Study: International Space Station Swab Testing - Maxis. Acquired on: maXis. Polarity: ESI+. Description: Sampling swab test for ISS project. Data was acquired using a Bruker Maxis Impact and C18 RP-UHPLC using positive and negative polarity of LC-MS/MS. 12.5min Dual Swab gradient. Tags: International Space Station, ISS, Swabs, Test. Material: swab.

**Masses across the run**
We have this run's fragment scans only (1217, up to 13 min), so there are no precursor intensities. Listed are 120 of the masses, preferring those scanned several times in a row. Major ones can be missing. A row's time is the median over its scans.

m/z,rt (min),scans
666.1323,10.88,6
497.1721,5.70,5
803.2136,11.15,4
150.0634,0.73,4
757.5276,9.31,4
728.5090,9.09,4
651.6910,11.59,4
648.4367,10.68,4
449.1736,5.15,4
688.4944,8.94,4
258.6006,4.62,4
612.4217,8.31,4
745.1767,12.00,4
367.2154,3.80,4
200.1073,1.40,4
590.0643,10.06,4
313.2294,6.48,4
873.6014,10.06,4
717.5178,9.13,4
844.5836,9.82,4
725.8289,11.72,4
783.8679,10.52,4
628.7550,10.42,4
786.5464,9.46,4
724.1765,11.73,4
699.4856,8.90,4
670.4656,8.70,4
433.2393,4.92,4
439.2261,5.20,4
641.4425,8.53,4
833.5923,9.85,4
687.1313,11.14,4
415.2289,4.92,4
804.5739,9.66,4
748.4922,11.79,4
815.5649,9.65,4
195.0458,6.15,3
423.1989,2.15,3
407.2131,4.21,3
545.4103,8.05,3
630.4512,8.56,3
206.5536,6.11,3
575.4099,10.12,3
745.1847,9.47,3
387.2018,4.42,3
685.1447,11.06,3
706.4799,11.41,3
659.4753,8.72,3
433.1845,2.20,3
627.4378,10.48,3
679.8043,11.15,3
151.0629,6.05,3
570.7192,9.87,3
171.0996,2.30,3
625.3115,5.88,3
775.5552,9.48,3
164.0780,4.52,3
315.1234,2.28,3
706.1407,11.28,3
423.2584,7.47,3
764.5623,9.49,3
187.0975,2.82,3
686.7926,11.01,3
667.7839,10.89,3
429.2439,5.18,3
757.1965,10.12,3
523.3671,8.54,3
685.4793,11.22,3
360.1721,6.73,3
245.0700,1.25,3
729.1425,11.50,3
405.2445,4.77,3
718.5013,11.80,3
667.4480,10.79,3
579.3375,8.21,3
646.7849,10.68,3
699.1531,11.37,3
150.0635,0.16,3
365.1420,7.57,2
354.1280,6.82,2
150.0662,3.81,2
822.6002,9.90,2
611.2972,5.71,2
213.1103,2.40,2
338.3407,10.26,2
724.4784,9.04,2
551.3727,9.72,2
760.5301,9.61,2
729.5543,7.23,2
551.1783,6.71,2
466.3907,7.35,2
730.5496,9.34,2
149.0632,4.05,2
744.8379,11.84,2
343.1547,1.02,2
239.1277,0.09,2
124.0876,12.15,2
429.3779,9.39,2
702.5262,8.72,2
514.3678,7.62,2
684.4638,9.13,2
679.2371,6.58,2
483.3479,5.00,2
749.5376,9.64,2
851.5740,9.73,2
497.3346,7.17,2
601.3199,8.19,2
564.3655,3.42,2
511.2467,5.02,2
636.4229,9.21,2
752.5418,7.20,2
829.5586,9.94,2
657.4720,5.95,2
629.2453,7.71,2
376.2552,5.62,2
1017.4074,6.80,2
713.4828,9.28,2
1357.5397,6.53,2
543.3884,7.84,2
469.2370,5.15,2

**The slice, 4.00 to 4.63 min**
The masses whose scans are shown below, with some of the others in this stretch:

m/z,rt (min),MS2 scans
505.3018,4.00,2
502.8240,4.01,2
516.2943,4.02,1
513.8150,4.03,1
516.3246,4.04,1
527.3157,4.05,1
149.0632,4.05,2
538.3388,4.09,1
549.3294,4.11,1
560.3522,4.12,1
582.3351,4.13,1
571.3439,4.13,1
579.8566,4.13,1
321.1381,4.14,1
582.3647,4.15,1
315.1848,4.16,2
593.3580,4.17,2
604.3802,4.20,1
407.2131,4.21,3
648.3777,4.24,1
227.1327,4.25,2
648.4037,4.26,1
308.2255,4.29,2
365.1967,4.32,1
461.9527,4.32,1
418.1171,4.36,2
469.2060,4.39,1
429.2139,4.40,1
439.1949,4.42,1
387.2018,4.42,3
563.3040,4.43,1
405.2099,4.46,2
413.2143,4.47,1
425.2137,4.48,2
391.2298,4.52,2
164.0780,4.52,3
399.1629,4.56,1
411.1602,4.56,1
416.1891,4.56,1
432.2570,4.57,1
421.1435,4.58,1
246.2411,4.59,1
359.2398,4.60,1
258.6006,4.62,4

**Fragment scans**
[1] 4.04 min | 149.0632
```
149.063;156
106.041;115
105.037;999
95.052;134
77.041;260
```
Candidate ion formulas, none certain: C6H13O2S+, score 0.77. Under C6H13O2S+: fragments: 105.037 C4H9OS+, 77.041 C3H9S+. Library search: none.

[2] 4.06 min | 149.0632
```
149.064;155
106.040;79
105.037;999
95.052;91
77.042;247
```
Candidate ion formulas, none certain: C6H13O2S+, score 0.47. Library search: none.

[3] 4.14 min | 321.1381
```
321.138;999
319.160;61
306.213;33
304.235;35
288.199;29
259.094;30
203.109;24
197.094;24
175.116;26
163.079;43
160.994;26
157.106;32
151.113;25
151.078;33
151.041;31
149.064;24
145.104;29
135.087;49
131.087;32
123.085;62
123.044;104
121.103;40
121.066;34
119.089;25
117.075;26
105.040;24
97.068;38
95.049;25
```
Mass differences fit C6H8O6 to 145.104. Low-mass fragments fit 121.103 C9H13+. Formula: undetermined. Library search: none.

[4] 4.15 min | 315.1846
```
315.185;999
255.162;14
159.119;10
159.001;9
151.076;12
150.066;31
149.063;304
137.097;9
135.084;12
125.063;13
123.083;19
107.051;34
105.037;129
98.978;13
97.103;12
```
Candidate ion formulas, none certain: C14H27N4O2S+, score 0.08. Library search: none.

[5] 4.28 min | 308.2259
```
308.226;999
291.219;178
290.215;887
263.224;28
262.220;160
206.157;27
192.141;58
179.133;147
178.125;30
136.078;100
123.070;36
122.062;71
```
Ion C18H30NO3+, likely [M+H]+ of C18H29NO3; structure open. Likely class: Pyridines and derivatives.
Peaks:
192.141 C12H18NO+
262.220 C17H28NO+ (loss of CH2O2)
290.215 C18H28NO2+ (loss of H2O)
308.226 C18H30NO3+ precursor

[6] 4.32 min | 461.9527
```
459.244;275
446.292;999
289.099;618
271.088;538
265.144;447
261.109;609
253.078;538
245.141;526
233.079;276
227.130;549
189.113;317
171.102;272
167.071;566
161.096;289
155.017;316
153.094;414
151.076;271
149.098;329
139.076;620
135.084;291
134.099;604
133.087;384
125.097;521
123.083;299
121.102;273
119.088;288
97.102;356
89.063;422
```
Low-mass fragments fit 121.102 C9H13+, 97.102 C7H13+. Formula: undetermined. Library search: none.

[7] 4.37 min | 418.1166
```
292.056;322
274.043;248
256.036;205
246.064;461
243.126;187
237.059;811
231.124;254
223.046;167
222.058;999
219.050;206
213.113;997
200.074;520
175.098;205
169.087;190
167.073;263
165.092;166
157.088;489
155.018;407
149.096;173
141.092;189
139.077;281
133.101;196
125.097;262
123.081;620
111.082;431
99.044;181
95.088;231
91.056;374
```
Low-mass fragments fit 95.088 C7H11+. Candidate ion formulas, none certain: C17H24NO9S+, score 0.17. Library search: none.

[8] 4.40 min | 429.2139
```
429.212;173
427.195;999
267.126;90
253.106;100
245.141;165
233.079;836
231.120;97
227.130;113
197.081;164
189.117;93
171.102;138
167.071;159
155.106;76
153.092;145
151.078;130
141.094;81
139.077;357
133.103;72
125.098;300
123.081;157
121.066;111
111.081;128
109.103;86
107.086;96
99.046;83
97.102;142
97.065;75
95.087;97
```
Candidate ion formulas, none certain: C21H33O9+, score 0.50; C22H29N4O5+, score 0.10. The first would be C21H32O9 as [M+H]+. Under C21H33O9+: fragment formulas: 267.126 C14H19O5+, 253.106 C13H17O5+, 245.141 C12H21O5+, 233.079 C13H13O4+, 231.120 C18H15+, 227.130 C12H19O4+, 197.081 C10H13O4+, 171.102 C9H15O3+, 167.071 C9H11O3+, 155.106 C9H15O2+, 153.092 C9H13O2+, 139.077 C8H11O2+, 133.103 C10H13+, 125.098 C8H13O+, 123.081 C8H11O+, 121.066 C8H9O+, 111.081 C7H11O+, 109.103 C8H13+, 107.086 C8H11+, 99.046 C5H7O2+, 97.102 C7H13+, 97.065 C6H9O+, 95.087 C7H11+. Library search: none.

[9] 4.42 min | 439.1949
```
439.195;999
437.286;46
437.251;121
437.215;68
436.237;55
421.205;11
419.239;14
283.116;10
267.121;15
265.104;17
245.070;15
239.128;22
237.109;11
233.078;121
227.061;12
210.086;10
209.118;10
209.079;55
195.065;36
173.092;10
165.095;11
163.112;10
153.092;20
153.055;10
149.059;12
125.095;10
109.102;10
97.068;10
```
Low-mass fragments fit 109.102 C8H13+. Formula: undetermined. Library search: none.

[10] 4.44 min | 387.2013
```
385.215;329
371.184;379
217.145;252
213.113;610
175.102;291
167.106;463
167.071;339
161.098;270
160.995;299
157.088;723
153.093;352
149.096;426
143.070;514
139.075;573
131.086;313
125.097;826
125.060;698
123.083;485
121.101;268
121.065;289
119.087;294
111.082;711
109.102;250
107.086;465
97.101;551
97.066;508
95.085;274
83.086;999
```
Tentative composition C19H31O8+. Another ion of the same compound would help confirm this.
Peaks:
83.086 C6H11+
95.085 C7H11+
97.066 C6H9O+
97.101 C7H13+
107.086 C8H11+
109.102 C8H13+
111.082 C7H11O+
119.087 C9H11+
121.065 C8H9O+
121.101 C9H13+
123.083 C8H11O+
125.060 C7H9O2+
125.097 C8H13O+
131.086 C10H11+
139.075 C8H11O2+
143.070 C7H11O3+
149.096 C10H13O+
153.093 C9H13O2+
157.088 C8H13O3+
161.098 C11H13O+
167.071 C9H11O3+
167.106 C10H15O2+
213.113 C11H17O4+
217.145 C11H21O4+

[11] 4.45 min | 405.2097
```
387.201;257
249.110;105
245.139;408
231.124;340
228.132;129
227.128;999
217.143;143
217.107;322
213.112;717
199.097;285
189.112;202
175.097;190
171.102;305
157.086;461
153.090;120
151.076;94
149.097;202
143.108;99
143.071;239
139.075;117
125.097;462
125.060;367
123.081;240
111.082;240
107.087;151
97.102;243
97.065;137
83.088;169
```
Tentative composition C19H33O9+.
Peaks:
83.088 C6H11+
97.065 C6H9O+
97.102 C7H13+
107.087 C8H11+
111.082 C7H11O+
123.081 C8H11O+
125.060 C7H9O2+
125.097 C8H13O+
139.075 C8H11O2+
143.071 C7H11O3+
143.108 C8H15O2+
149.097 C10H13O+
151.076 C9H11O2+
153.090 C9H13O2+
157.086 C8H13O3+
171.102 C9H15O3+
175.097 C8H15O4+
189.112 C9H17O4+
199.097 C10H15O4+
213.112 C11H17O4+
217.107 C10H17O5+
217.143 C11H21O4+
227.128 C12H19O4+
231.124 C11H19O5+
245.139 C12H21O5+
387.201 C19H31O8+ (loss of H2O)

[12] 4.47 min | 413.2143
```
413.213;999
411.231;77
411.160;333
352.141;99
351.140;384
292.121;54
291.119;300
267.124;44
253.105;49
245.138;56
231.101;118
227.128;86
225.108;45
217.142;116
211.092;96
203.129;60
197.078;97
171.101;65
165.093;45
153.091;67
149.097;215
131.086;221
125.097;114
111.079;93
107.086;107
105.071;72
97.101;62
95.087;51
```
Tentative composition C19H34NaO8+.
Peaks:
95.087 C7H11+
97.101 C7H13+
105.071 C8H9+
107.086 C8H11+
125.097 C8H13O+
131.086 C10H11+
149.097 C10H13O+
153.091 C9H13O2+
165.093 C10H13O2+
197.078 C8H14NaO4+
203.129 C10H19O4+
211.092 C9H16NaO4+
217.142 C11H21O4+
225.108 C10H18NaO4+
253.105 C11H18NaO5+
267.124 C12H20NaO5+
413.213 C19H34NaO8+ precursor

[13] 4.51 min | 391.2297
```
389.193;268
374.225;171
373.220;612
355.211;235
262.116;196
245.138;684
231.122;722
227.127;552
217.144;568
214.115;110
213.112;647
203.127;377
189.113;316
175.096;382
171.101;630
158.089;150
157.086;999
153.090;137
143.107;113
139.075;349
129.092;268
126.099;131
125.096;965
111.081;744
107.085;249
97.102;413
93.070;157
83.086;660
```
Tentative composition C19H35O8+.
Peaks:
83.086 C6H11+
93.070 C7H9+
97.102 C7H13+
107.085 C8H11+
111.081 C7H11O+
125.096 C8H13O+
129.092 C7H13O2+
139.075 C8H11O2+
143.107 C8H15O2+
153.090 C9H13O2+
157.086 C8H13O3+
171.101 C9H15O3+
175.096 C8H15O4+
189.113 C9H17O4+
203.127 C10H19O4+
213.112 C11H17O4+
217.144 C11H21O4+
227.127 C12H19O4+
231.122 C11H19O5+
245.138 C12H21O5+
355.211 C19H31O6+ (loss of 2 H2O)
373.220 C19H33O7+ (loss of H2O)

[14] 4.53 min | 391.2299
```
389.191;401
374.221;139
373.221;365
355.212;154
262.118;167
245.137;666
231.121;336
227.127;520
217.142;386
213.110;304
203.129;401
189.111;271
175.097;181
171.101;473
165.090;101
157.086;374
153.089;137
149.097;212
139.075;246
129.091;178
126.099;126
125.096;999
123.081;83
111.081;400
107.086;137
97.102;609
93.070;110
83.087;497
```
Tentative composition C19H35O8+.
Peaks:
83.087 C6H11+
93.070 C7H9+
97.102 C7H13+
107.086 C8H11+
111.081 C7H11O+
123.081 C8H11O+
125.096 C8H13O+
129.091 C7H13O2+
139.075 C8H11O2+
149.097 C10H13O+
157.086 C8H13O3+
165.090 C10H13O2+
171.101 C9H15O3+
175.097 C8H15O4+
189.111 C9H17O4+
203.129 C10H19O4+
213.110 C11H17O4+
217.142 C11H21O4+
227.127 C12H19O4+
231.121 C11H19O5+
245.137 C12H21O5+
355.212 C19H31O6+ (loss of 2 H2O)
373.221 C19H33O7+ (loss of H2O)

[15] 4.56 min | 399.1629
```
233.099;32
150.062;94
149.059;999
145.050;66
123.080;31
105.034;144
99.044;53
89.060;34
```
Ion C19H27O9+, likely [M+H]+ of C19H26O9; structure open. Likely class: Benzene and substituted derivatives.
Ranked candidates for C19H26O9 [M+H]+:
O=C(O)CCC(=O)OCCOCCOCCOCCOC(=O)c1ccccc1 (in silico) (0.20)
not listed (0.80)
Peaks:
99.044 C5H7O2+
105.034 C7H5O+
145.050 C6H9O4+
149.059 C9H9O2+

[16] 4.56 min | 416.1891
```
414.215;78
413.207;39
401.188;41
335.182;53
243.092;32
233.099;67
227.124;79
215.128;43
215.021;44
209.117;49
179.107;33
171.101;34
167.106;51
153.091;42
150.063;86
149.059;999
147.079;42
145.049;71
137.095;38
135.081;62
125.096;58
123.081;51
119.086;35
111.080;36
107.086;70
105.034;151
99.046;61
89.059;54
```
Comes out with scan 15, and the two masses fit one molecule, C19H26O9, as [M+H]+ there and [M+NH4]+ here. So this ion is probably C19H30NO9+.
Ranked candidates for C19H26O9 [M+NH4]+:
O=C(O)CCC(=O)OCCOCCOCCOCCOC(=O)c1ccccc1 (in silico) (0.17)
not listed (0.83)
Peaks:
89.059 C4H9O2+
99.046 C5H7O2+
105.034 C7H5O+
107.086 C8H11+
123.081 C8H11O+
125.096 C8H13O+
135.081 C9H11O+
145.049 C6H9O4+
147.079 C10H11O+
149.059 C9H9O2+
153.091 C9H13O2+
167.106 C10H15O2+
209.117 C12H17O3+
215.021 C8H7O7+
215.128 C11H19O4+

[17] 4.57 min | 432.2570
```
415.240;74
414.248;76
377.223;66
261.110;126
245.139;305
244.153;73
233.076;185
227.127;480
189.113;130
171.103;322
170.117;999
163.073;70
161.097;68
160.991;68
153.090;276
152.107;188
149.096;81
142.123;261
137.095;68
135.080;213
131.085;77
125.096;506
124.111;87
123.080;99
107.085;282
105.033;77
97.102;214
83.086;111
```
Ion C21H38NO8+, likely [M+H]+ of C21H37NO8; structure open.
Peaks:
83.086 C6H11+
97.102 C7H13+
105.033 C7H5O+
107.085 C8H11+
123.080 C8H11O+
124.111 C8H14N+
125.096 C8H13O+
131.085 C10H11+
135.080 C9H11O+
137.095 C9H13O+
142.123 C8H16NO+
149.096 C10H13O+
152.107 C9H14NO+
153.090 C9H13O2+
161.097 C11H13O+
170.117 C9H16NO2+
171.103 C9H15O3+
189.113 C9H17O4+
227.127 C12H19O4+
244.153 C12H22NO4+
245.139 C12H21O5+
414.248 C21H36NO7+ (loss of H2O)

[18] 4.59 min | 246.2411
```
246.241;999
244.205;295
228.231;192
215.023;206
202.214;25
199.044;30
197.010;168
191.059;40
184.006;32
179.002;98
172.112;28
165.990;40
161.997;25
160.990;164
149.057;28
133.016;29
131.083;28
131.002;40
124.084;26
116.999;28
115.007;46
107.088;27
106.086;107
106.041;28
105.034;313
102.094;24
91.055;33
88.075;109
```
Composition C14H32NO2+; not identified further. A better scan would help confirm this.

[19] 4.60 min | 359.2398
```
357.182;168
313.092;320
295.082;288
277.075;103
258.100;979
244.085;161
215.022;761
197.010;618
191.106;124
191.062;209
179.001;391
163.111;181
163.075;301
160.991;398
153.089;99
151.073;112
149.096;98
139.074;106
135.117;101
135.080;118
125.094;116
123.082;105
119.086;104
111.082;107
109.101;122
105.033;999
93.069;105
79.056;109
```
Low-mass fragments fit 79.056 C6H7+. Formula: undetermined. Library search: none.

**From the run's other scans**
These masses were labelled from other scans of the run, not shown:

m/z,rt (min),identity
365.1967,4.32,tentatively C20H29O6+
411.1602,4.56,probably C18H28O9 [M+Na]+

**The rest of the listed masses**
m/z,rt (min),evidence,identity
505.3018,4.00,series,"likely a PEG-type polymer or detergent, in a series with steps of C2H4O"
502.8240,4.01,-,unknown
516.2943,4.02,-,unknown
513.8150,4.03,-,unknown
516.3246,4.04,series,"likely a PEG-type polymer or detergent, in a series with steps of C2H4O"
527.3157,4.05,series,"likely a PEG-type polymer or detergent, in a series with steps of C2H4O"
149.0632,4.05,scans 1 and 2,unknown
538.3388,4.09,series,"likely a PEG-type polymer or detergent, in a series with steps of C2H4O"
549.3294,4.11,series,"likely a PEG-type polymer or detergent, in a series with steps of C2H4O"
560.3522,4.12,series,"likely a PEG-type polymer or detergent, in a series with steps of C2H4O"
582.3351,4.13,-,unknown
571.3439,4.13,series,"likely a PEG-type polymer or detergent, in a series with steps of C2H4O"
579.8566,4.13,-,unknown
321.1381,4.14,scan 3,unknown
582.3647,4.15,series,"likely a PEG-type polymer or detergent, in a series with steps of C2H4O"
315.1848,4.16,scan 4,unknown
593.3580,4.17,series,"likely a PEG-type polymer or detergent, in a series with steps of C2H4O"
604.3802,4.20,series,"likely a PEG-type polymer or detergent, in a series with steps of C2H4O"
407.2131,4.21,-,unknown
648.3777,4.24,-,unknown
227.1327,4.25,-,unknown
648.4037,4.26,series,"likely a PEG-type polymer or detergent, in a series with steps of C2H4O"
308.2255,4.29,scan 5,probably C18H29NO3 [M+H]+
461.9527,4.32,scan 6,unknown
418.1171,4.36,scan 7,unknown
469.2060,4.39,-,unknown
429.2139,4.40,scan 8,unknown
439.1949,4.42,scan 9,unknown
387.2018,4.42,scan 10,tentatively C19H31O8+
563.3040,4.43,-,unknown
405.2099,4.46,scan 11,tentatively C19H33O9+
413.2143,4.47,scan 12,tentatively C19H34NaO8+
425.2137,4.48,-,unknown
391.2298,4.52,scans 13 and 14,tentatively C19H35O8+
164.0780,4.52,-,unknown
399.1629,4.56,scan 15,probably C19H26O9 [M+H]+
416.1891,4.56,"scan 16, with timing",probably [M+NH4]+ of the molecule that gives 399.1629 (C19H26O9)
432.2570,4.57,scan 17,probably C21H37NO8 [M+H]+
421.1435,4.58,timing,probably [M+Na]+ of the molecule that gives 399.1629 (C19H26O9)
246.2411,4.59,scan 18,probably C14H32NO2+
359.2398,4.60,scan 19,unknown
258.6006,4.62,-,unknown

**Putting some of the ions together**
- At 4.56 min, 3 masses probably come from one molecule, C19H26O9: 399.1629 [M+H]+, 421.1435 [M+Na]+ and 416.1891 [M+NH4]+.